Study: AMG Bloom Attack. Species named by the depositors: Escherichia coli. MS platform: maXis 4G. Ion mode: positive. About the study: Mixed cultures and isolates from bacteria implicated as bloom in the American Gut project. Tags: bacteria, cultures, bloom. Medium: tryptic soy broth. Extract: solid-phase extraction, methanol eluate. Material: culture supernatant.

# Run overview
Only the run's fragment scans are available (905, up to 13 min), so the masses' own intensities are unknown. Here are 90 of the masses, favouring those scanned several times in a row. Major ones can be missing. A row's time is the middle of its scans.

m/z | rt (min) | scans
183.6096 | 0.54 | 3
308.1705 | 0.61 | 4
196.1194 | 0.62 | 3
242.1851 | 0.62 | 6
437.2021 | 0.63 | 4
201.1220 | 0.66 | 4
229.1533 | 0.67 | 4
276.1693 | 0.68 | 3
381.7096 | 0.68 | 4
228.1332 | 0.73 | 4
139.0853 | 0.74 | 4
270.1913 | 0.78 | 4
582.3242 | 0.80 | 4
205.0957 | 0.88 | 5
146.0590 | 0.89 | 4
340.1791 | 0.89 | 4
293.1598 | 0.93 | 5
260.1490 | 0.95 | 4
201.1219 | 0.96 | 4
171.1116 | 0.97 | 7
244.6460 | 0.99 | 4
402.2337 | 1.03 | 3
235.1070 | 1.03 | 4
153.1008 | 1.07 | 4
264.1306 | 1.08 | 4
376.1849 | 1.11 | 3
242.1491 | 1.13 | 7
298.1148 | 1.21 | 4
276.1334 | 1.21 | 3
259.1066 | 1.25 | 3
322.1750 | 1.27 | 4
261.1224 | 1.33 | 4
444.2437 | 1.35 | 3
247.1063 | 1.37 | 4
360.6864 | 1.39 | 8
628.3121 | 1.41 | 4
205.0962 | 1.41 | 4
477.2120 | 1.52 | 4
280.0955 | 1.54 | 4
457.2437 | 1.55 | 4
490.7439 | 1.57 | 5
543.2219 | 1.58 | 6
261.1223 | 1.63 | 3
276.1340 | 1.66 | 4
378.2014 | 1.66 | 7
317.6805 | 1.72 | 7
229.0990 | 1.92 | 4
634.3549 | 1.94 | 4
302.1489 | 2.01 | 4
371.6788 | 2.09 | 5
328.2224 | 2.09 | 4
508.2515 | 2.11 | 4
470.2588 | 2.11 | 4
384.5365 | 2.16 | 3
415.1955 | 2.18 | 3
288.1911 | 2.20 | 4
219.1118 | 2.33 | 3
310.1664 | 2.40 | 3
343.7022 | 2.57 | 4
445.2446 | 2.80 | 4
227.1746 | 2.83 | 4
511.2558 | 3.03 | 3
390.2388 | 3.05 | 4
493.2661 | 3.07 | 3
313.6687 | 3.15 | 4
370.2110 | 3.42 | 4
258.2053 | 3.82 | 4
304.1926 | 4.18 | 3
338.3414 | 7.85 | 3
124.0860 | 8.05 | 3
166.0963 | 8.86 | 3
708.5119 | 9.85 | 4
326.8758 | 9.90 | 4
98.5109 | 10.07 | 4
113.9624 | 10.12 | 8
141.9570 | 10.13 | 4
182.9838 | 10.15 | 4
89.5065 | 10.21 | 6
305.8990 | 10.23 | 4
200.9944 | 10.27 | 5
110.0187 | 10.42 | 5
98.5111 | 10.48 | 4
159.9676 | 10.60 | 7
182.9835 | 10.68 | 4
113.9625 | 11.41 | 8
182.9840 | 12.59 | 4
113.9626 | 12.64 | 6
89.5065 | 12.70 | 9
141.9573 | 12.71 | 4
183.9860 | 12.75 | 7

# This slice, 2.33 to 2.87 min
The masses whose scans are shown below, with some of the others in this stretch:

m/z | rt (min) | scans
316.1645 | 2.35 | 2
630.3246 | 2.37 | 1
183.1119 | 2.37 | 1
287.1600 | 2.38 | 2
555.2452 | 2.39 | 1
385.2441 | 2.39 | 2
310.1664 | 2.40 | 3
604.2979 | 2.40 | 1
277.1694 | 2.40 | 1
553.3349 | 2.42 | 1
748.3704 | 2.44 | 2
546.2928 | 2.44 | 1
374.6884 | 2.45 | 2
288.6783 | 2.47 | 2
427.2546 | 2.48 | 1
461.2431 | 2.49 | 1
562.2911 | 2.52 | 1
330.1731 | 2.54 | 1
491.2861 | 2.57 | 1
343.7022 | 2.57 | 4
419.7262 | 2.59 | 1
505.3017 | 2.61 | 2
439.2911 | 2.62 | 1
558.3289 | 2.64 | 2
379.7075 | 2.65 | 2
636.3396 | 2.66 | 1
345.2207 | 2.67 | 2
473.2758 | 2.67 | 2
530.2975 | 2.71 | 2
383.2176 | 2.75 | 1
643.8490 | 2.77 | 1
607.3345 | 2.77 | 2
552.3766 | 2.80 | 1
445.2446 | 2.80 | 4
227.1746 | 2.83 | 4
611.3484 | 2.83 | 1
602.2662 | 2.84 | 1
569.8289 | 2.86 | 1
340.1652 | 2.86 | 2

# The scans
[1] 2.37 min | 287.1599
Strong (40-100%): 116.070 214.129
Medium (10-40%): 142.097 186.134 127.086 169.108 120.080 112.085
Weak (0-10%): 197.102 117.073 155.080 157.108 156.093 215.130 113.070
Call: Low-mass fragments fit 116.070 C5H10NO2+. Candidate ion formulas, none certain: C13H23N2O5+ 0.33. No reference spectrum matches.

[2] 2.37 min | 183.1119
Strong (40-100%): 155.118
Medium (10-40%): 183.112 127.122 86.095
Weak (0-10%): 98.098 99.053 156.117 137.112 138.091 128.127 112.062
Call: Likely formula C9H14N2O2 ([M+H]+, ion C9H15N2O2+).
Possible structures for C9H14N2O2 [M+H]+ (probability):
Cyclo(dehydroala-Leu), C=C1NC(=O)C(CC(C)C)NC1=O (0.25)
Brevibactin B, CC=C1NC(=O)C(C(C)C)NC1=O (0.04)
other (0.71)
Fragment ions:
m/z 183.112 C9H15N2O2+ (precursor)
m/z 155.118 C8H15N2O+ (CO lost)
m/z 127.122 C7H15N2+ (C2O2 lost)
m/z 99.053 C4H7N2O+ (C5H8O lost)
m/z 86.095 C5H12N+ (C4H3NO2 lost)

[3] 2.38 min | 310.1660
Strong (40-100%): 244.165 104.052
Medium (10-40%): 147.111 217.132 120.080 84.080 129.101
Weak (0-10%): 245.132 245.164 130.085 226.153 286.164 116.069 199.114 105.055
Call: Tentative composition C16H24NO5+. May be an in-source fragment.

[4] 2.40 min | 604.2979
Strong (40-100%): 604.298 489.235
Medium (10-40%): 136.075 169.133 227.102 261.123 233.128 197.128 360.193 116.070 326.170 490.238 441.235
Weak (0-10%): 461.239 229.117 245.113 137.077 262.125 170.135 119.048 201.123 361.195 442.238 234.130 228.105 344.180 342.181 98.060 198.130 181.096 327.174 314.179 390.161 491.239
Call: [M+H]+ of C29H41N5O9; probably beta-casochemotide-1, CC(C)C(NC(=O)C1CCCN1C(=O)C(N)Cc1ccc(O)cc1)C(=O)NC(CCC(=O)O)C(=O)N1CCCC1C(=O)O or a near isomer. Likely class: Polypeptides.
Fragment ions:
m/z 604.298 C29H42N5O9+ (precursor)
m/z 489.235 C24H33N4O7+
m/z 344.180 C15H26N3O6+
m/z 342.181 C19H24N3O3+
m/z 326.170 C15H24N3O5+
m/z 261.123 C14H17N2O3+
m/z 245.113 C10H17N2O5+
m/z 233.128 C13H17N2O2+
m/z 229.117 C10H17N2O4+
m/z 227.102 C10H15N2O4+
m/z 201.123 C9H17N2O3+
m/z 197.128 C10H17N2O2+
m/z 169.133 C9H17N2O+
m/z 136.075 C8H10NO+
m/z 116.070 C5H10NO2+
m/z 98.060 C5H8NO+

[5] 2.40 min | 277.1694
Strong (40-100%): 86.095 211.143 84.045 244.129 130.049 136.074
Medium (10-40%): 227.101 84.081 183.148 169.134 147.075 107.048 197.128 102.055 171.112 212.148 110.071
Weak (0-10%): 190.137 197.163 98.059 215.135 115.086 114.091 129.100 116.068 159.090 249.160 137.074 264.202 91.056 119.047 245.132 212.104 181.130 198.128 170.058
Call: Low-mass fragments fit 115.086 C5H11N2O+, 102.055 C4H8NO2+, 86.095 C5H12N+, 84.081 C5H10N+, 84.045 C4H6NO+. Possible markers: 86.095 (leucine or isoleucine immonium), 84.081 (lysine or pipecolate immonium), 84.045 (glutamate or glutamine fragment). Formula: undetermined. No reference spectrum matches.

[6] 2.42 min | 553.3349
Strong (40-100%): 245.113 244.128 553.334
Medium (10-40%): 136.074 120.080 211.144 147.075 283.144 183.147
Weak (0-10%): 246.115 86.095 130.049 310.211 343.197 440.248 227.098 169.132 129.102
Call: Tentatively CC(C)CC(N)C(=O)N1CCCC1C(=O)NC(C(=O)N1CCCC1C(=O)NC(CCC(N)=O)C(=O)O)C(C)C or a related isomer (C26H44N6O7, [M+H]+).
Fragment ions:
m/z 553.334 C26H45N6O7+ (precursor)
m/z 440.248 C20H34N5O6+
m/z 343.197 C15H27N4O5+
m/z 310.211 C16H28N3O3+
m/z 283.144 C17H19N2O2+
m/z 244.128 C10H18N3O4+
m/z 227.098 C5H15N4O6+
m/z 211.144 C11H19N2O2+
m/z 147.075 C5H11N2O3+
m/z 136.074 C8H10NO+
m/z 130.049 C5H8NO3+
m/z 120.080 C8H10N+
m/z 86.095 C5H12N+

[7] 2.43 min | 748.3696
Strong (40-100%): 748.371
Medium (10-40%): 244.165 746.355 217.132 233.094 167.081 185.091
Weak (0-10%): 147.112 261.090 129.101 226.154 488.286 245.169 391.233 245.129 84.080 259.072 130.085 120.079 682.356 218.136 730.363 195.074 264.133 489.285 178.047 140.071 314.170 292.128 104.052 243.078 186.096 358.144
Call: [M+H]+ of C35H53N7O9S; probably CSCCC(NC(=O)C(N)CCC(=O)O)C(=O)N1CCCC1C(=O)NC(Cc1ccccc1)C(=O)N1CCCC1C(=O)NC(CCCCN)C(=O)O or a near isomer. Likely class: Polypeptides.
Fragment ions:
m/z 748.371 C35H54N7O9S+ (precursor)
m/z 730.363 C35H52N7O8S+ (H2O lost)
m/z 264.133 C13H18N3O3+
m/z 245.129 C14H17N2O2+
m/z 244.165 C11H22N3O3+
m/z 226.154 C11H20N3O2+
m/z 217.132 C13H17N2O+
m/z 185.091 C8H13N2O3+
m/z 167.081 C8H11N2O2+
m/z 147.112 C6H15N2O2+
m/z 129.101 C6H13N2O+
m/z 120.079 C8H10N+
m/z 84.080 C5H10N+

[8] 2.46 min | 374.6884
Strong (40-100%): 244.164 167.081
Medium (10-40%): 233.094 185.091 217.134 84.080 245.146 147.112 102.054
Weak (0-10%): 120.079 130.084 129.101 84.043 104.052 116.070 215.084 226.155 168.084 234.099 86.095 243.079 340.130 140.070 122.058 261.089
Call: Low-mass fragments fit 116.070 C5H10NO2+, 102.054 C4H8NO2+, 84.080 C5H10N+. Possible markers: 84.080 (lysine or pipecolate immonium). Formula: undetermined. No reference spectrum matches.

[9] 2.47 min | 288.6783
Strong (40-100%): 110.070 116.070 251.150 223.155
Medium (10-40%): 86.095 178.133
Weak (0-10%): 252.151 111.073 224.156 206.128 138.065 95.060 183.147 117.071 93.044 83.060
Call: Low-mass fragments fit 86.095 C5H12N+. Possible markers: 86.095 (leucine or isoleucine immonium). Formula: undetermined. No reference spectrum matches.

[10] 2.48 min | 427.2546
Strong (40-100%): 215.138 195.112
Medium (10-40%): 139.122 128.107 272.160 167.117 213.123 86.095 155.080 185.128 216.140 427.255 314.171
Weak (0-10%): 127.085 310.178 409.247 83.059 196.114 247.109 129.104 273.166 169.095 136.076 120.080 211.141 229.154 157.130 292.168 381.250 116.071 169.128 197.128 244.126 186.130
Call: Likely formula C20H34N4O6 ([M+H]+, ion C20H35N4O6+).
Fragment ions:
m/z 427.255 C20H35N4O6+ (precursor)
m/z 409.247 C20H33N4O5+ (H2O lost)
m/z 381.250 C19H33N4O4+ (CH2O2 lost)
m/z 272.160 C12H22N3O4+
m/z 229.154 C11H21N2O3+
m/z 215.138 C10H19N2O3+
m/z 213.123 C10H17N2O3+
m/z 211.141 C6H19N4O4+
m/z 195.112 C10H15N2O2+
m/z 185.128 C9H17N2O2+
m/z 169.095 C8H13N2O2+
m/z 167.117 C9H15N2O+
m/z 155.080 C7H11N2O2+
m/z 139.122 C8H15N2+
m/z 136.076 C8H10NO+
m/z 128.107 C7H14NO+
m/z 127.085 C6H11N2O+
m/z 120.080 C8H10N+
m/z 86.095 C5H12N+
m/z 83.059 C4H7N2+

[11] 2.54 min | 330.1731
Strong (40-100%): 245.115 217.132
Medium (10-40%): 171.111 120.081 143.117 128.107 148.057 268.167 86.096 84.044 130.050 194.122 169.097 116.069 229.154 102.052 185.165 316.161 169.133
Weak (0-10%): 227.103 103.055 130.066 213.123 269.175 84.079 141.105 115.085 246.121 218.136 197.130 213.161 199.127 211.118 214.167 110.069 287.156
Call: Low-mass fragments fit 120.081 C8H10N+, 116.069 C5H10NO2+, 115.085 C5H11N2O+, 86.096 C5H12N+, 84.079 C5H10N+, 84.044 C4H6NO+. Possible markers: 120.081 (phenylalanine immonium), 86.096 (leucine or isoleucine immonium), 84.044 (glutamate or glutamine fragment). Formula: undetermined. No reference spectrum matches.

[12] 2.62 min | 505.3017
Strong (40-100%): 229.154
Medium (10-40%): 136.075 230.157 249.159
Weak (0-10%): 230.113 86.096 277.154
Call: Tentatively CCC(C)C(NC(=O)C1CCCN1C(=O)C(NC(=O)C(N)Cc1ccc(O)cc1)C(C)CC)C(=O)O or a related isomer (C26H40N4O6, [M+H]+). Likely class: Polypeptides.
Possible structures for C26H40N4O6 [M+H]+ (probability):
CCC(C)C(NC(=O)C1CCCN1C(=O)C(NC(=O)C(N)Cc1ccc(O)cc1)C(C)CC)C(=O)O (0.38)
CCC(C)C(NC(=O)C1CCCN1C(=O)C(CC(C)C)NC(=O)C(N)Cc1ccc(O)cc1)C(=O)O (in silico) (0.03)
CCC(C)C(NC(=O)C(N)Cc1ccc(O)cc1)C(=O)N1CCCC1C(=O)NC(CC(C)C)C(=O)O (in silico) (0.03)
other (0.56)
Fragment ions:
m/z 249.159 C14H21N2O2+
m/z 230.113 C9H16N3O4+
m/z 229.154 C11H21N2O3+
m/z 136.075 C8H10NO+
m/z 86.096 C5H12N+

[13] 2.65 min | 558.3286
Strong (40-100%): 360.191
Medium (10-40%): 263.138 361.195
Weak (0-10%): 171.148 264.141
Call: [M+H]+ of C29H43N5O6; probably CC(C)C(N)C(=O)NC(C(=O)N1CCCC1C(=O)N1CCCC1C(=O)NC(Cc1ccccc1)C(=O)O)C(C)C or a near isomer. Likely class: Polypeptides.
Fragment ions:
m/z 360.191 C19H26N3O4+
m/z 263.138 C14H19N2O3+

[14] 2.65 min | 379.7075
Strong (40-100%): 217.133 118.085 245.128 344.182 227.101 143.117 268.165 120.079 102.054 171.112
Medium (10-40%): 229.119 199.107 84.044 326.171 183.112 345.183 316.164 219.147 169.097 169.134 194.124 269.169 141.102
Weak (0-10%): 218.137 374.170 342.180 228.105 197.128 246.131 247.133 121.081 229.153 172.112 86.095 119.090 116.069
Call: Low-mass fragments fit 118.085 C5H12NO2+, 102.054 C4H8NO2+, 86.095 C5H12N+. Formula: undetermined. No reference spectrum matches.

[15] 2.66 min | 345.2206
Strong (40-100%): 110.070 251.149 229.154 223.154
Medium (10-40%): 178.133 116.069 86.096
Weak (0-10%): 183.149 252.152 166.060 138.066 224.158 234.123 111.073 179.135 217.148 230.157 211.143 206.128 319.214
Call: Probably not a sample metabolite as such: magnesium adduct ion, MgC13H34N2O5Na+.

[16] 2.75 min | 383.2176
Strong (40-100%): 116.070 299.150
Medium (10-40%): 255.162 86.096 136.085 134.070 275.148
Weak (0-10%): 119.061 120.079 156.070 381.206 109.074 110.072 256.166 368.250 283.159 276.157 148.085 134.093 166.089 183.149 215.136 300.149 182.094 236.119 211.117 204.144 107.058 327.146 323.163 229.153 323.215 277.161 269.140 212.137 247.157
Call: Low-mass fragments fit 116.070 C5H10NO2+, 86.096 C5H12N+. Possible markers: 86.096 (leucine or isoleucine immonium). Candidate ion formulas, none certain: C19H31N2O6+ 0.20. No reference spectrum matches.

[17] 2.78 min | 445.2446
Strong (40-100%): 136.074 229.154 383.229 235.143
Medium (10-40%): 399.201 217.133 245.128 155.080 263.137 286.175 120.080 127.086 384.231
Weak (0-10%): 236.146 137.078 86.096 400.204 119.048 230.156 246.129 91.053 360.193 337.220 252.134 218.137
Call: Losses from the precursor: C2H6O to 399.201. Low-mass fragments fit 86.096 C5H12N+. Formula: undetermined. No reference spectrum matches.

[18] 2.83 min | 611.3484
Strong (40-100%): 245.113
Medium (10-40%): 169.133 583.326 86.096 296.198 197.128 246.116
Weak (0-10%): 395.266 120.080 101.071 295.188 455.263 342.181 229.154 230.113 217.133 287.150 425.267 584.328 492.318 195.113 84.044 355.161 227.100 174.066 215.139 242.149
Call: Low-mass fragments fit 101.071 C4H9N2O+, 86.096 C5H12N+. Formula: undetermined. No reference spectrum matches.

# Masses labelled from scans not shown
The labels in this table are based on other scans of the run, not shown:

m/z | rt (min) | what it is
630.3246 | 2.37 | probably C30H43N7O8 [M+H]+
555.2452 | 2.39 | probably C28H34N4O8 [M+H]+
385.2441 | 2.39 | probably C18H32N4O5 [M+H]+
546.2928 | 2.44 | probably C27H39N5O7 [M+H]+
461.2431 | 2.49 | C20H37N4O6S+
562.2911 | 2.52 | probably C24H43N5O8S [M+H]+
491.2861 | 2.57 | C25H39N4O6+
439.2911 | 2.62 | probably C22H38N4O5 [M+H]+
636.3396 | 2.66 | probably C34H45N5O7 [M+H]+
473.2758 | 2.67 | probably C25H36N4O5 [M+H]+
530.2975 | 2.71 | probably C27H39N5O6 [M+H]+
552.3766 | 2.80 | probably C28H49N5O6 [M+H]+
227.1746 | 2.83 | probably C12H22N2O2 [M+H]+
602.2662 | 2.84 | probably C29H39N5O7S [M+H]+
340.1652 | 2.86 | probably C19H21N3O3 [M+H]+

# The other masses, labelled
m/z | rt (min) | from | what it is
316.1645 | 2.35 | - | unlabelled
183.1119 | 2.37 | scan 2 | probably C9H14N2O2 [M+H]+
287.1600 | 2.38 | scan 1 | unlabelled
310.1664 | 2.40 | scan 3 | tentatively C16H24NO5+
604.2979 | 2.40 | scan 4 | likely beta-casochemotide-1 or an isomer, C29H41N5O9 [M+H]+
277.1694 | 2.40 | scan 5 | unlabelled
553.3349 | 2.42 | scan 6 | tentatively CC(C)CC(N)C(=O)N1CCCC1C(=O)NC(C(=O)N1CCCC1C(=O)NC(CCC(N)=O)C(=O)O)C(C)C or an isomer, C26H44N6O7 [M+H]+
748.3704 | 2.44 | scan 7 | likely CSCCC(NC(=O)C(N)CCC(=O)O)C(=O)N1CCCC1C(=O)NC(Cc1ccccc1)C(=O)N1CCCC1C(=O)NC(CCCCN)C(=O)O or an isomer, C35H53N7O9S [M+H]+
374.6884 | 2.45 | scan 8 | unlabelled
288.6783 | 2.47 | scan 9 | unlabelled
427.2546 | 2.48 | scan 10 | probably C20H34N4O6 [M+H]+
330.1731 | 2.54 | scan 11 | unlabelled
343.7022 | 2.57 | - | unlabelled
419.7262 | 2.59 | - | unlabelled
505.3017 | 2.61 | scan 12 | tentatively CCC(C)C(NC(=O)C1CCCN1C(=O)C(NC(=O)C(N)Cc1ccc(O)cc1)C(C)CC)C(=O)O or an isomer, C26H40N4O6 [M+H]+
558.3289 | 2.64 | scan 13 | likely CC(C)C(N)C(=O)NC(C(=O)N1CCCC1C(=O)N1CCCC1C(=O)NC(Cc1ccccc1)C(=O)O)C(C)C or an isomer, C29H43N5O6 [M+H]+
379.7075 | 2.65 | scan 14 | unlabelled
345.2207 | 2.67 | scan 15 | probably a magnesium adduct ion
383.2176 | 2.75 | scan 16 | unlabelled
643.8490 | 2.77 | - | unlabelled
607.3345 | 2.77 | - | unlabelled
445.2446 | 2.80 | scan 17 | unlabelled
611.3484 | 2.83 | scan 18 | unlabelled
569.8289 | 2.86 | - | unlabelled